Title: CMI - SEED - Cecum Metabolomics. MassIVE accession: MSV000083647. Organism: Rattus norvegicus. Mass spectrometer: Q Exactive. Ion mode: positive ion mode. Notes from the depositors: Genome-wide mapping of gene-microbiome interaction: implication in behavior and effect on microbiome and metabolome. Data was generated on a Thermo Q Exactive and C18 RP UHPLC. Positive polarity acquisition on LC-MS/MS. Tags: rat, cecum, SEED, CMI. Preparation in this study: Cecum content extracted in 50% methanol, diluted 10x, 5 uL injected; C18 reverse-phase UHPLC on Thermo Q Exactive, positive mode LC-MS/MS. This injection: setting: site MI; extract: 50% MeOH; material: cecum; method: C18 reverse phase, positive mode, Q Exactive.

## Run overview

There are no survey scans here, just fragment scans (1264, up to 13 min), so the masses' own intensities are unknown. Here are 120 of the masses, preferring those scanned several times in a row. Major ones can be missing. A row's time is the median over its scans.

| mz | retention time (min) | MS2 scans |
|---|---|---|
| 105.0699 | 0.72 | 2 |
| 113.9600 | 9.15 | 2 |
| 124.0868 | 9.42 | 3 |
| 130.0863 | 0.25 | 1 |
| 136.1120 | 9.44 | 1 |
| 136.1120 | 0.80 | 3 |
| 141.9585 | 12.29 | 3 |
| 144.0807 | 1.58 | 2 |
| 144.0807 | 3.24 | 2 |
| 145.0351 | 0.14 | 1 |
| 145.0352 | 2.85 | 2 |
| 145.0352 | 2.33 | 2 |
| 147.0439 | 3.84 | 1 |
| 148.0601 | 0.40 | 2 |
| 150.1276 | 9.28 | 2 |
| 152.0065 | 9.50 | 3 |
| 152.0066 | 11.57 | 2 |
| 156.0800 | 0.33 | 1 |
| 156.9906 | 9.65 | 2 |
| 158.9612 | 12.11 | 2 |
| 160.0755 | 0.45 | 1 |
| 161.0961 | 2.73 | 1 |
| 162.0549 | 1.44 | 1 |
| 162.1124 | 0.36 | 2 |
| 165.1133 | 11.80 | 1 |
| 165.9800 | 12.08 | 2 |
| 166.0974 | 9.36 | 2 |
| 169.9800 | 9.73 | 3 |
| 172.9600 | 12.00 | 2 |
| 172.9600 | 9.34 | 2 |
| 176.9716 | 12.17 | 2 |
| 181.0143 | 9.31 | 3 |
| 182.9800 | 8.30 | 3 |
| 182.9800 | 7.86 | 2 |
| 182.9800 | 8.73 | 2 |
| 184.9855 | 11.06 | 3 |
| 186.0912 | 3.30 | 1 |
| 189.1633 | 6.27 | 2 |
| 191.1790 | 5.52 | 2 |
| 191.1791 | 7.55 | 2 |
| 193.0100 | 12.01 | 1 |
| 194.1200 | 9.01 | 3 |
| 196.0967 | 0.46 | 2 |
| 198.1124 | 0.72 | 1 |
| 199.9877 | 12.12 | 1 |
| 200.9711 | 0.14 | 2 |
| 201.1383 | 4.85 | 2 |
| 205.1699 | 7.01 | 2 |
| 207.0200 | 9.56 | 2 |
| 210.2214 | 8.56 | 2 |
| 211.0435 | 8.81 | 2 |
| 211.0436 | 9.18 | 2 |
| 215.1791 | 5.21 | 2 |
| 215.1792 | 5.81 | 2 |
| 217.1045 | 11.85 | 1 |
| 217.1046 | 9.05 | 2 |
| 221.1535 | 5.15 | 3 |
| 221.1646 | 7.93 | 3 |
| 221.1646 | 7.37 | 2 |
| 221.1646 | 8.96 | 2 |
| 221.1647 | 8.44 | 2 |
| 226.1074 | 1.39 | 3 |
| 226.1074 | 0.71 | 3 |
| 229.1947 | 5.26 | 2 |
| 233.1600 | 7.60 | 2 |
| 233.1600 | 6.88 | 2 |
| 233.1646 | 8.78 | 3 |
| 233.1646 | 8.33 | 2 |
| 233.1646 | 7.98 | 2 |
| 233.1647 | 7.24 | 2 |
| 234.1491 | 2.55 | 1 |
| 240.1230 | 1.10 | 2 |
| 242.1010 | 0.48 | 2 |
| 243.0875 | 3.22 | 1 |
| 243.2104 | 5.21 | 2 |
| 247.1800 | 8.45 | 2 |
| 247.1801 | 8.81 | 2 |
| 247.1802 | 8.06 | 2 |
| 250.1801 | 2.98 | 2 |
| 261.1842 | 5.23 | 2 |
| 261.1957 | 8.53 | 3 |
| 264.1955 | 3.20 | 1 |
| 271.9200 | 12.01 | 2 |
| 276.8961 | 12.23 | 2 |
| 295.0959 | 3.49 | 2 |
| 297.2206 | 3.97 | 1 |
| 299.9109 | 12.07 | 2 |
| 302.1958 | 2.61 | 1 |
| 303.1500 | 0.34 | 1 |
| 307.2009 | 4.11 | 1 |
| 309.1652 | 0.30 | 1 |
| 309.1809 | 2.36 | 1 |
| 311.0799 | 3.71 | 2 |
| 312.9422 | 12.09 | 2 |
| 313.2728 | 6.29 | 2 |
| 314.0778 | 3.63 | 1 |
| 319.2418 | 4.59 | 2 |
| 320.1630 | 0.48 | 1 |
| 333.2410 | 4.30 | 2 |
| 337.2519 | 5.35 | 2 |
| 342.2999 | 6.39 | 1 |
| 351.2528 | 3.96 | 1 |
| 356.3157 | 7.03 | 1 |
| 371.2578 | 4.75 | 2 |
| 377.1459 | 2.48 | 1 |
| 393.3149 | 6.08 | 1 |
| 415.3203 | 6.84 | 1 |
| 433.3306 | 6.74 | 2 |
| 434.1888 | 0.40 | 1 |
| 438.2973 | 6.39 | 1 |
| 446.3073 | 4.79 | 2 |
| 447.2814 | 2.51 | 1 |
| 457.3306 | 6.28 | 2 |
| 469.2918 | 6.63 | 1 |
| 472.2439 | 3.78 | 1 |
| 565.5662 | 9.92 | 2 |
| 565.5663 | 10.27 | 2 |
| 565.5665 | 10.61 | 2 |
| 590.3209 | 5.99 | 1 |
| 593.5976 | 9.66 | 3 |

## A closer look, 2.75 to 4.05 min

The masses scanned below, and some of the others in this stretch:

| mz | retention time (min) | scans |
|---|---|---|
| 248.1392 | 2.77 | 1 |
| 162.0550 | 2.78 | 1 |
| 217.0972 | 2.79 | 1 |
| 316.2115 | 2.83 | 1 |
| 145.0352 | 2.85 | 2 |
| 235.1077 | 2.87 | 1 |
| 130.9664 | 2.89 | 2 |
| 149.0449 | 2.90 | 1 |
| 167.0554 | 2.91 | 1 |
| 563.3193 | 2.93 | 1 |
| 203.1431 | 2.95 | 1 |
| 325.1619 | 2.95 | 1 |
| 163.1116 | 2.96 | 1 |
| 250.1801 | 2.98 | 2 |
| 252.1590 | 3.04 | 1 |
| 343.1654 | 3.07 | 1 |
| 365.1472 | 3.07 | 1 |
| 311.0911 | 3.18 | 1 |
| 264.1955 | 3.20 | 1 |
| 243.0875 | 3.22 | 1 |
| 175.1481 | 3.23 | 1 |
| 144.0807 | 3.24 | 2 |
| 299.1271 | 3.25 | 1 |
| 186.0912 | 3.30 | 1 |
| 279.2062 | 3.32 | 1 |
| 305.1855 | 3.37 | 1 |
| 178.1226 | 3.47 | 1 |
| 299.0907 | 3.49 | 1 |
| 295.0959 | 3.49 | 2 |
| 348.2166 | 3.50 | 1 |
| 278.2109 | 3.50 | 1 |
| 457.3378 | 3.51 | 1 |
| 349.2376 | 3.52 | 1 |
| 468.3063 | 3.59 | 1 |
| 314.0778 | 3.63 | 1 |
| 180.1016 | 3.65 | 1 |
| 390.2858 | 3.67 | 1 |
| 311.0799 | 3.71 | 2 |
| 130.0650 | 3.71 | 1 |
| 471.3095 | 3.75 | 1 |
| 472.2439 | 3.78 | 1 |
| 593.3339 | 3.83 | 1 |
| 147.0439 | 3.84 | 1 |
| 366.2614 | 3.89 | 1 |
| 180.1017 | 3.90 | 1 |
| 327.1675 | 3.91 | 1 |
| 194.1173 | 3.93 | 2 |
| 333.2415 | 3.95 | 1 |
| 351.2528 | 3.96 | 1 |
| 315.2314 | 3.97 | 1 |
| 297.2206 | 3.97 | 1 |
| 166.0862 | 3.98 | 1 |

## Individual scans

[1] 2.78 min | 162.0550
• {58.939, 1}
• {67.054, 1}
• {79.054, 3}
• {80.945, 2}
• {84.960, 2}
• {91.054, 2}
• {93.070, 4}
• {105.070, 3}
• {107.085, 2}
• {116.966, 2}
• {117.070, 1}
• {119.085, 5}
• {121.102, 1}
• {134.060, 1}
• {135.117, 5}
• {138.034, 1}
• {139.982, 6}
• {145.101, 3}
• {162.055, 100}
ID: Best ion formula, uncertain: C9H8NO2+.

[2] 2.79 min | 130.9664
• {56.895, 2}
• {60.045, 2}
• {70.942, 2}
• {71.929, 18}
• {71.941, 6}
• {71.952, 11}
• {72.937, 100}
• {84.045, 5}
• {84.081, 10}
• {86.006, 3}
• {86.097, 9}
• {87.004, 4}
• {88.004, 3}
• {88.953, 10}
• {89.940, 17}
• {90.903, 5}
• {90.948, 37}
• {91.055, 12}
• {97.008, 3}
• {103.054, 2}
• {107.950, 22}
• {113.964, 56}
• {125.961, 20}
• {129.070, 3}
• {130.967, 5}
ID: Reads as inorganic or metal-containing ion.

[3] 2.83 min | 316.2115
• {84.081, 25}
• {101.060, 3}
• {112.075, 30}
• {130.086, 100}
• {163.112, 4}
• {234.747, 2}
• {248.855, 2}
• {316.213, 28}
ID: Likely formula C16H29NO5 ([M+H]+, ion C16H30NO5+).
Annotated peaks: m/z 316.213 C16H30NO5+ precursor; m/z 130.086 C6H12NO2+; m/z 112.075 C6H10NO+; m/z 84.081 C5H10N+

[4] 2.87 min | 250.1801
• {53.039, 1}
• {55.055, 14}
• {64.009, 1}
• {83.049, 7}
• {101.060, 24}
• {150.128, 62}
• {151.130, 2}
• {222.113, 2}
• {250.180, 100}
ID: Composition C15H24NO2+; not identified further.
Annotated peaks: m/z 250.180 C15H24NO2+ precursor; m/z 150.128 C10H16N+; m/z 101.060 C5H9O2+; m/z 83.049 C5H7O+; m/z 55.055 C4H7+

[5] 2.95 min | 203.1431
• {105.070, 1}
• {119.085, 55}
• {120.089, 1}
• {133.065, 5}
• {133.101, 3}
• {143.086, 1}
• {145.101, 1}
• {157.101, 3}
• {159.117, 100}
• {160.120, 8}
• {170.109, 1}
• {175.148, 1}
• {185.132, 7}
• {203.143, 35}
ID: Composition C14H19O+; not identified further.
Annotated peaks: m/z 203.143 C14H19O+ precursor; m/z 185.132 C14H17+ loss of H2O; m/z 159.117 C12H15+ loss of C2H4O; m/z 133.065 C9H9O+ loss of C5H10; m/z 119.085 C9H11+ loss of C5H8O

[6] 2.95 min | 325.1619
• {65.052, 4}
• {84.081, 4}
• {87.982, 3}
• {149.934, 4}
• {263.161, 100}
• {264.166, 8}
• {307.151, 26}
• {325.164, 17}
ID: Likely formula C15H26O6 ([M+Na]+, ion C15H26NaO6+).
Annotated peaks: m/z 325.164 C15H26NaO6+ precursor; m/z 307.151 C15H24NaO5+ loss of H2O; m/z 263.161 C14H24NaO3+ loss of CH2O3

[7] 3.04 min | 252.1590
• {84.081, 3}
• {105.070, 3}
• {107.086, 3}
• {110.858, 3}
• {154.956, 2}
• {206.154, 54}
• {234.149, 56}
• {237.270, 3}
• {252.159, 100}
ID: Likely formula C14H21NO3 ([M+H]+, ion C14H22NO3+).
Annotated peaks: m/z 252.159 C14H22NO3+ precursor; m/z 234.149 C14H20NO2+ loss of H2O; m/z 206.154 C13H20NO+ loss of CH2O2; m/z 107.086 C8H11+; m/z 105.070 C8H9+; m/z 84.081 C5H10N+

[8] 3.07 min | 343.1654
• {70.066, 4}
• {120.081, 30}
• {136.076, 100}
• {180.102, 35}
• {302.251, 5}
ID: Likely formula C19H22N2O4 ([M+H]+, ion C19H23N2O4+).
Annotated peaks: m/z 180.102 C10H14NO2+; m/z 136.076 C8H10NO+; m/z 120.081 C8H10N+; m/z 70.066 C4H8N+
Possible structures for C19H22N2O4 [M+H]+ (probability): COC(=O)C(Cc1ccccc1)NC(=O)C(N)Cc1ccc(O)cc1 (in silico): 0.16; none of these: 0.84

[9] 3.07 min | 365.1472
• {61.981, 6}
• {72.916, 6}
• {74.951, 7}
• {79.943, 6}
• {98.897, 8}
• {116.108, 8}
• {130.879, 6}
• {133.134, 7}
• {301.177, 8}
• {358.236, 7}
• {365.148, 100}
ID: Comes out with scan 8, and together they fit one molecule, C19H22N2O4, as [M+H]+ there and [M+Na]+ here. That would make the ion C19H22N2NaO4+.

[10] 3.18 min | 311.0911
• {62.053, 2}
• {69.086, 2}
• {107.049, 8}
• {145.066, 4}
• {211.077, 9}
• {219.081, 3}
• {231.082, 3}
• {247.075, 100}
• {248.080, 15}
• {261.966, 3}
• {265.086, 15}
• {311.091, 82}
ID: Likely formula C18H14O5 ([M+H]+, ion C18H15O5+).
Annotated peaks: m/z 311.091 C18H15O5+ precursor; m/z 265.086 C17H13O3+ loss of CH2O2; m/z 247.075 C17H11O2+ loss of CH2O2 + H2O; m/z 107.049 C7H7O+

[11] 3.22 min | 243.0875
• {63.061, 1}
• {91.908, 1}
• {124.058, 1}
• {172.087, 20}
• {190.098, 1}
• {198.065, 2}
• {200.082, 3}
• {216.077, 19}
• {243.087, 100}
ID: lumichrome, C12H10N4O2, [M+H]+, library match (level 2). SMILES Cc1cc2nc3nc(O)nc(O)c3nc2cc1C. Belongs to Organoheterocyclic compounds > Pteridines and derivatives.
Annotated peaks: m/z 243.087 C12H11N4O2+ precursor; m/z 216.077 C11H10N3O2+ loss of HCN; m/z 200.082 C11H10N3O+ loss of HNCO; m/z 198.065 C11H8N3O+ loss of CH3NO; m/z 172.087 C10H10N3+ loss of C2HNO2

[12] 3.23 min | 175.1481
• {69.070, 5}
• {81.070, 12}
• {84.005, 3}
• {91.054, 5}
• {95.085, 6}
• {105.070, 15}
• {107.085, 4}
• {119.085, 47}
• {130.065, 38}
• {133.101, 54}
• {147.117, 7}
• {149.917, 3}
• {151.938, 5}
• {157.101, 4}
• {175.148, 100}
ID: Composition C13H19+; not identified further.
Annotated peaks: m/z 175.148 C13H19+ precursor; m/z 147.117 C11H15+ loss of C2H4; m/z 133.101 C10H13+ loss of C3H6; m/z 119.085 C9H11+ loss of C4H8; m/z 107.085 C8H11+ loss of C5H8; m/z 105.070 C8H9+ loss of C5H10; m/z 95.085 C7H11+ loss of C6H8; m/z 91.054 C7H7+ loss of C6H12; m/z 81.070 C6H9+ loss of C7H10; m/z 69.070 C5H9+

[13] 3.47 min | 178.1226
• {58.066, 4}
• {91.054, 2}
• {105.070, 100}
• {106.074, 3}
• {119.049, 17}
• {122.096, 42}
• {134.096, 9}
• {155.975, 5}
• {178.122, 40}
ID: Likely N-Phenethylpropionamide, CCC(=O)NCCc1ccccc1 (C11H15NO, [M+H]+). Class: Benzene and substituted derivatives.
Annotated peaks: m/z 178.122 C11H16NO+ precursor; m/z 134.096 C9H12N+ loss of C2H4O; m/z 122.096 C8H12N+ (*NCCc1ccccc1); m/z 119.049 C8H7O+ loss of C3H9N; m/z 105.070 C8H9+ (*CCc1ccccc1)
Possible structures for C11H15NO [M+H]+ (probability): N-Phenethylpropionamide, CCC(=O)NCCc1ccccc1: 0.76; none of these: 0.24

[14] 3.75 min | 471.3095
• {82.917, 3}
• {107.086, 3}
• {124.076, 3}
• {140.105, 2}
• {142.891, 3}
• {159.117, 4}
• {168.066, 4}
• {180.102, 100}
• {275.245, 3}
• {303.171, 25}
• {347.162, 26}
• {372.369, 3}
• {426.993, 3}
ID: Best ion formula, uncertain: C29H43O5+. This ion alone may not settle the call. Some main peaks are unassigned, so the spectrum may be mixed.

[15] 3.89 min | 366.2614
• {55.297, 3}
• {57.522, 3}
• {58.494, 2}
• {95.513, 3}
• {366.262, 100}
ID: Best ion formula, uncertain: C19H37NNaO4+. This scan alone may not settle the call.

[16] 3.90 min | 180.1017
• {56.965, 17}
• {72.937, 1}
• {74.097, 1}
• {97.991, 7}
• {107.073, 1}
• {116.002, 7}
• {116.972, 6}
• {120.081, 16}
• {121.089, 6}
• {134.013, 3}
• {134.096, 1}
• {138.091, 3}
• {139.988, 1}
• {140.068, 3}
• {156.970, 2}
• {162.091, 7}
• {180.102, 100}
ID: Composition C10H14NO2+; not identified further.

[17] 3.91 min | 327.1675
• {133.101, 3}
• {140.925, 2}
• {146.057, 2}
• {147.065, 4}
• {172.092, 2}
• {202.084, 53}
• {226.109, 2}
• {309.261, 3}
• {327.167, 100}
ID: Likely formula C17H24N2O3 ([M+Na]+, ion C17H24N2NaO3+). This scan alone may not settle the call.
Annotated peaks: m/z 327.167 C17H24N2NaO3+ precursor; m/z 202.084 C10H13NNaO2+; m/z 133.101 C10H13+

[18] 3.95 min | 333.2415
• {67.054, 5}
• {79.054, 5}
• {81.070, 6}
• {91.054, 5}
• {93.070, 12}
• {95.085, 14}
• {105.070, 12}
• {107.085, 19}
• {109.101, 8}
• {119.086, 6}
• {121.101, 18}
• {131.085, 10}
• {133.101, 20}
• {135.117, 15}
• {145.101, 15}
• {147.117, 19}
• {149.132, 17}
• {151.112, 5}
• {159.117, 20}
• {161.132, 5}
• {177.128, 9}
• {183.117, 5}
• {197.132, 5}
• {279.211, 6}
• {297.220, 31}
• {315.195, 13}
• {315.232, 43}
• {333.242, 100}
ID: Likely formula C21H32O3 ([M+H]+, ion C21H33O3+). Class: Steroids and steroid derivatives.
Annotated peaks: m/z 333.242 C21H33O3+ precursor; m/z 315.232 C21H31O2+ loss of H2O; m/z 279.211 C21H27+ loss of 3 H2O; m/z 183.117 C14H15+; m/z 177.128 C12H17O+; m/z 161.132 C12H17+; m/z 159.117 C12H15+; m/z 151.112 C10H15O+; m/z 149.132 C11H17+; m/z 147.117 C11H15+; m/z 145.101 C11H13+; m/z 135.117 C10H15+; m/z 133.101 C10H13+; m/z 131.085 C10H11+; m/z 121.101 C9H13+; m/z 119.086 C9H11+; m/z 109.101 C8H13+; m/z 107.085 C8H11+; m/z 105.070 C8H9+; m/z 95.085 C7H11+; m/z 93.070 C7H9+; m/z 91.054 C7H7+; m/z 81.070 C6H9+; m/z 79.054 C6H7+; m/z 67.054 C5H7+

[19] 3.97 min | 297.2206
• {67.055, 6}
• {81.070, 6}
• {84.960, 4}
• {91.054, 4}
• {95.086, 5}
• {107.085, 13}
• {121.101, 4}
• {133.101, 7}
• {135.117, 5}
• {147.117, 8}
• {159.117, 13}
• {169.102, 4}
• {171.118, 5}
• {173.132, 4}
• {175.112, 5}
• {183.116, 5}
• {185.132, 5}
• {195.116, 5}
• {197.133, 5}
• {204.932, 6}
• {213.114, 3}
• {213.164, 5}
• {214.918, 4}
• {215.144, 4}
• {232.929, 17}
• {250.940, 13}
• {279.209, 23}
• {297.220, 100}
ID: Appears at about the same time as scan 18, and together they fit one molecule, C21H32O3, as [M+H]+ there and [M+H-2H2O]+ here. The ion is then C21H29O+.
Annotated peaks: m/z 297.220 C21H29O+ precursor; m/z 213.164 C16H21+ loss of C5H8O; m/z 197.133 C15H17+; m/z 195.116 C15H15+; m/z 185.132 C14H17+; m/z 183.116 C14H15+; m/z 175.112 C12H15O+; m/z 173.132 C13H17+; m/z 171.118 C13H15+; m/z 159.117 C12H15+; m/z 147.117 C11H15+; m/z 135.117 C10H15+; m/z 133.101 C10H13+; m/z 121.101 C9H13+; m/z 107.085 C8H11+; m/z 95.086 C7H11+; m/z 91.054 C7H7+; m/z 81.070 C6H9+; m/z 67.055 C5H7+
Possible structures (probability): Alfaxalone, CC(=O)C1CCC2C3CCC4CC(O)CCC4(C)C3C(=O)CC12C as [M+H-2H2O]+: 0.21; CC(O)C1CCC2C3=CC=C4CC(O)CC(O)C4(C)C3CCC21C as [M+H-2H2O]+: 0.14; CC(O)C1=CCC2C3CC=C4C(O)C(O)CCC4(C)C3CCC12C as [M+H-2H2O]+: 0.07; 16-Dehydropregnenolone, CC(=O)C1=CCC2C3CC=C4CC(O)CCC4(C)C3CCC12C as [M+H-H2O]+: 0.06; CC(=O)C1CCC2C3=CC=C4C=CCCC4(C)C3CCC12C as [M+H]+: 0.05; none of these: 0.47

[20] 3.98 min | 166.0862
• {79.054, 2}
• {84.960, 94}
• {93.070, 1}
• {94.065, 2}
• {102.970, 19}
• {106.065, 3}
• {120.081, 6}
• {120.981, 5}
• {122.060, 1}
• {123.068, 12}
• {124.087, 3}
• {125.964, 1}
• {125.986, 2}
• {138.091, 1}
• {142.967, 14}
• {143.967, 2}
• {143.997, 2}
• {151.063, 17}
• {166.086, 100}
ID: Composition C9H12NO2+; not identified further. This scan alone may not settle the call.

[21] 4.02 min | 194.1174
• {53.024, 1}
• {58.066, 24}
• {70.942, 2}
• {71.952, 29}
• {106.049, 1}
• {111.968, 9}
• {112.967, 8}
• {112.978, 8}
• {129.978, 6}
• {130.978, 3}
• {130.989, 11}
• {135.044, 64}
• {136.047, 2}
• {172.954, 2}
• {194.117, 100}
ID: Likely formula C11H16NO2 ([M]+, ion C11H16NO2+).
Annotated peaks: m/z 194.117 C11H16NO2+ precursor; m/z 135.044 C8H7O2+ loss of C3H9N; m/z 58.066 C3H8N+
Possible structures for C11H16NO2 [M]+ (probability): (4-carboxyphenyl)methyl-trimethylazanium, C[N+](C)(C)Cc1ccc(C(=O)O)cc1: 0.48; (3-carboxyphenyl)methyl-trimethylazanium, C[N+](C)(C)Cc1cccc(C(=O)O)c1: 0.03; none of these: 0.49

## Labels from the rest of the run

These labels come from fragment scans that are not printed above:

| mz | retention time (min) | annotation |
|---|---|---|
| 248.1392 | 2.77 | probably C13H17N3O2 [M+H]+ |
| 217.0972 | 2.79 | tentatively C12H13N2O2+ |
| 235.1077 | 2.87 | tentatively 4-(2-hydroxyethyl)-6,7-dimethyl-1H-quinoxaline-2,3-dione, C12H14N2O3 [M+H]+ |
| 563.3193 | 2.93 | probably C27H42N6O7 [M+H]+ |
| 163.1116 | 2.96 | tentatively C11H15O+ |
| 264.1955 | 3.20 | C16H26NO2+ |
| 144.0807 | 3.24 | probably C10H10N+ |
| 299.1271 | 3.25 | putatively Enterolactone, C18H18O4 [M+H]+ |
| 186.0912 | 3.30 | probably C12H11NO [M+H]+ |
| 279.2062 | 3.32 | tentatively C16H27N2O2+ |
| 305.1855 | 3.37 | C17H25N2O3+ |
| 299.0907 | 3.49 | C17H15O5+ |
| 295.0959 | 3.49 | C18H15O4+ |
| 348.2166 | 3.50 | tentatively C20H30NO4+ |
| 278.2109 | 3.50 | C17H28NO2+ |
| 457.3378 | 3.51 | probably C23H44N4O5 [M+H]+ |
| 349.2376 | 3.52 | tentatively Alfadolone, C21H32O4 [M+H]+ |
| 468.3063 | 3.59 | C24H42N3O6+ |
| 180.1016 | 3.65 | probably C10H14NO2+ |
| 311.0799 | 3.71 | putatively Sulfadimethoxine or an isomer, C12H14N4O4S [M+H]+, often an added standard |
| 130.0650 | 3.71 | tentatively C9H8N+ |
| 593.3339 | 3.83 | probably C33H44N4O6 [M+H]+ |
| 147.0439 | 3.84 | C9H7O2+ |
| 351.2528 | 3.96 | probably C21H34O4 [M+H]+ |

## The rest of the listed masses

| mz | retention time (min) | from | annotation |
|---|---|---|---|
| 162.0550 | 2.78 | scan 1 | tentatively C9H8NO2+ |
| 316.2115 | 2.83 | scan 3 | probably C16H29NO5 [M+H]+ |
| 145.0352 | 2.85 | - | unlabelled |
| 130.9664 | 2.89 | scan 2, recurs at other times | probably an inorganic or metal-containing ion (perhaps background, or a peak's tail) |
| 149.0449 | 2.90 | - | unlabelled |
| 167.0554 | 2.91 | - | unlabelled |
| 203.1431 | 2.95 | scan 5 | C14H19O+ |
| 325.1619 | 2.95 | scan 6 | probably C15H26O6 [M+Na]+ |
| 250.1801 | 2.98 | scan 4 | C15H24NO2+ |
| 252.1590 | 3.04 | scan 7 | probably C14H21NO3 [M+H]+ |
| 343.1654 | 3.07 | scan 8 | probably C19H22N2O4 [M+H]+ |
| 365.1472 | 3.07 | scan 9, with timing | probably [M+Na]+ of the molecule that gives 343.1654 (C19H22N2O4) |
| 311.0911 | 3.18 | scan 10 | probably C18H14O5 [M+H]+ |
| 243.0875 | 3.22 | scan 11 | putatively lumichrome, C12H10N4O2 [M+H]+ |
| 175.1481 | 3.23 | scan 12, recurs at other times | C13H19+ (perhaps background, or a peak's tail) |
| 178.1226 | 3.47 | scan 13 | likely N-Phenethylpropionamide, C11H15NO [M+H]+ |
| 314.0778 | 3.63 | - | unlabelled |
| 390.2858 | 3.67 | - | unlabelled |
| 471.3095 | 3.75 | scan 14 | tentatively C29H43O5+ (the spectrum may be mixed) |
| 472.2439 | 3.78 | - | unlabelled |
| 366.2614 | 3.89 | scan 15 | tentatively C19H37NNaO4+ |
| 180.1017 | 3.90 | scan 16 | probably C10H14NO2+ |
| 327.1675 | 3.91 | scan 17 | probably C17H24N2O3 [M+Na]+ |
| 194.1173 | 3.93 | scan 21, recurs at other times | probably C11H16NO2 [M]+ (perhaps background, or a peak's tail) |
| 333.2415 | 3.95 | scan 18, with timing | probably [M+H-H2O]+ of the molecule that gives 351.2528 (C21H34O4) |
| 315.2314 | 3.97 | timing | probably [M+H-2H2O]+ of the molecule that gives 351.2528 (C21H34O4) |
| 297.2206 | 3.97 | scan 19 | probably C21H29O+ |
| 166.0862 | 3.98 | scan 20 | probably C9H12NO2+ |

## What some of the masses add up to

- At 3.07 min, 2 masses probably come from one molecule, C19H22N2O4: 343.1654 [M+H]+ and 365.1472 [M+Na]+.
- At 3.96 min, 3 masses probably come from one molecule, C21H34O4: 351.2528 [M+H]+, 333.2415 [M+H-H2O]+ and 315.2314 [M+H-2H2O]+.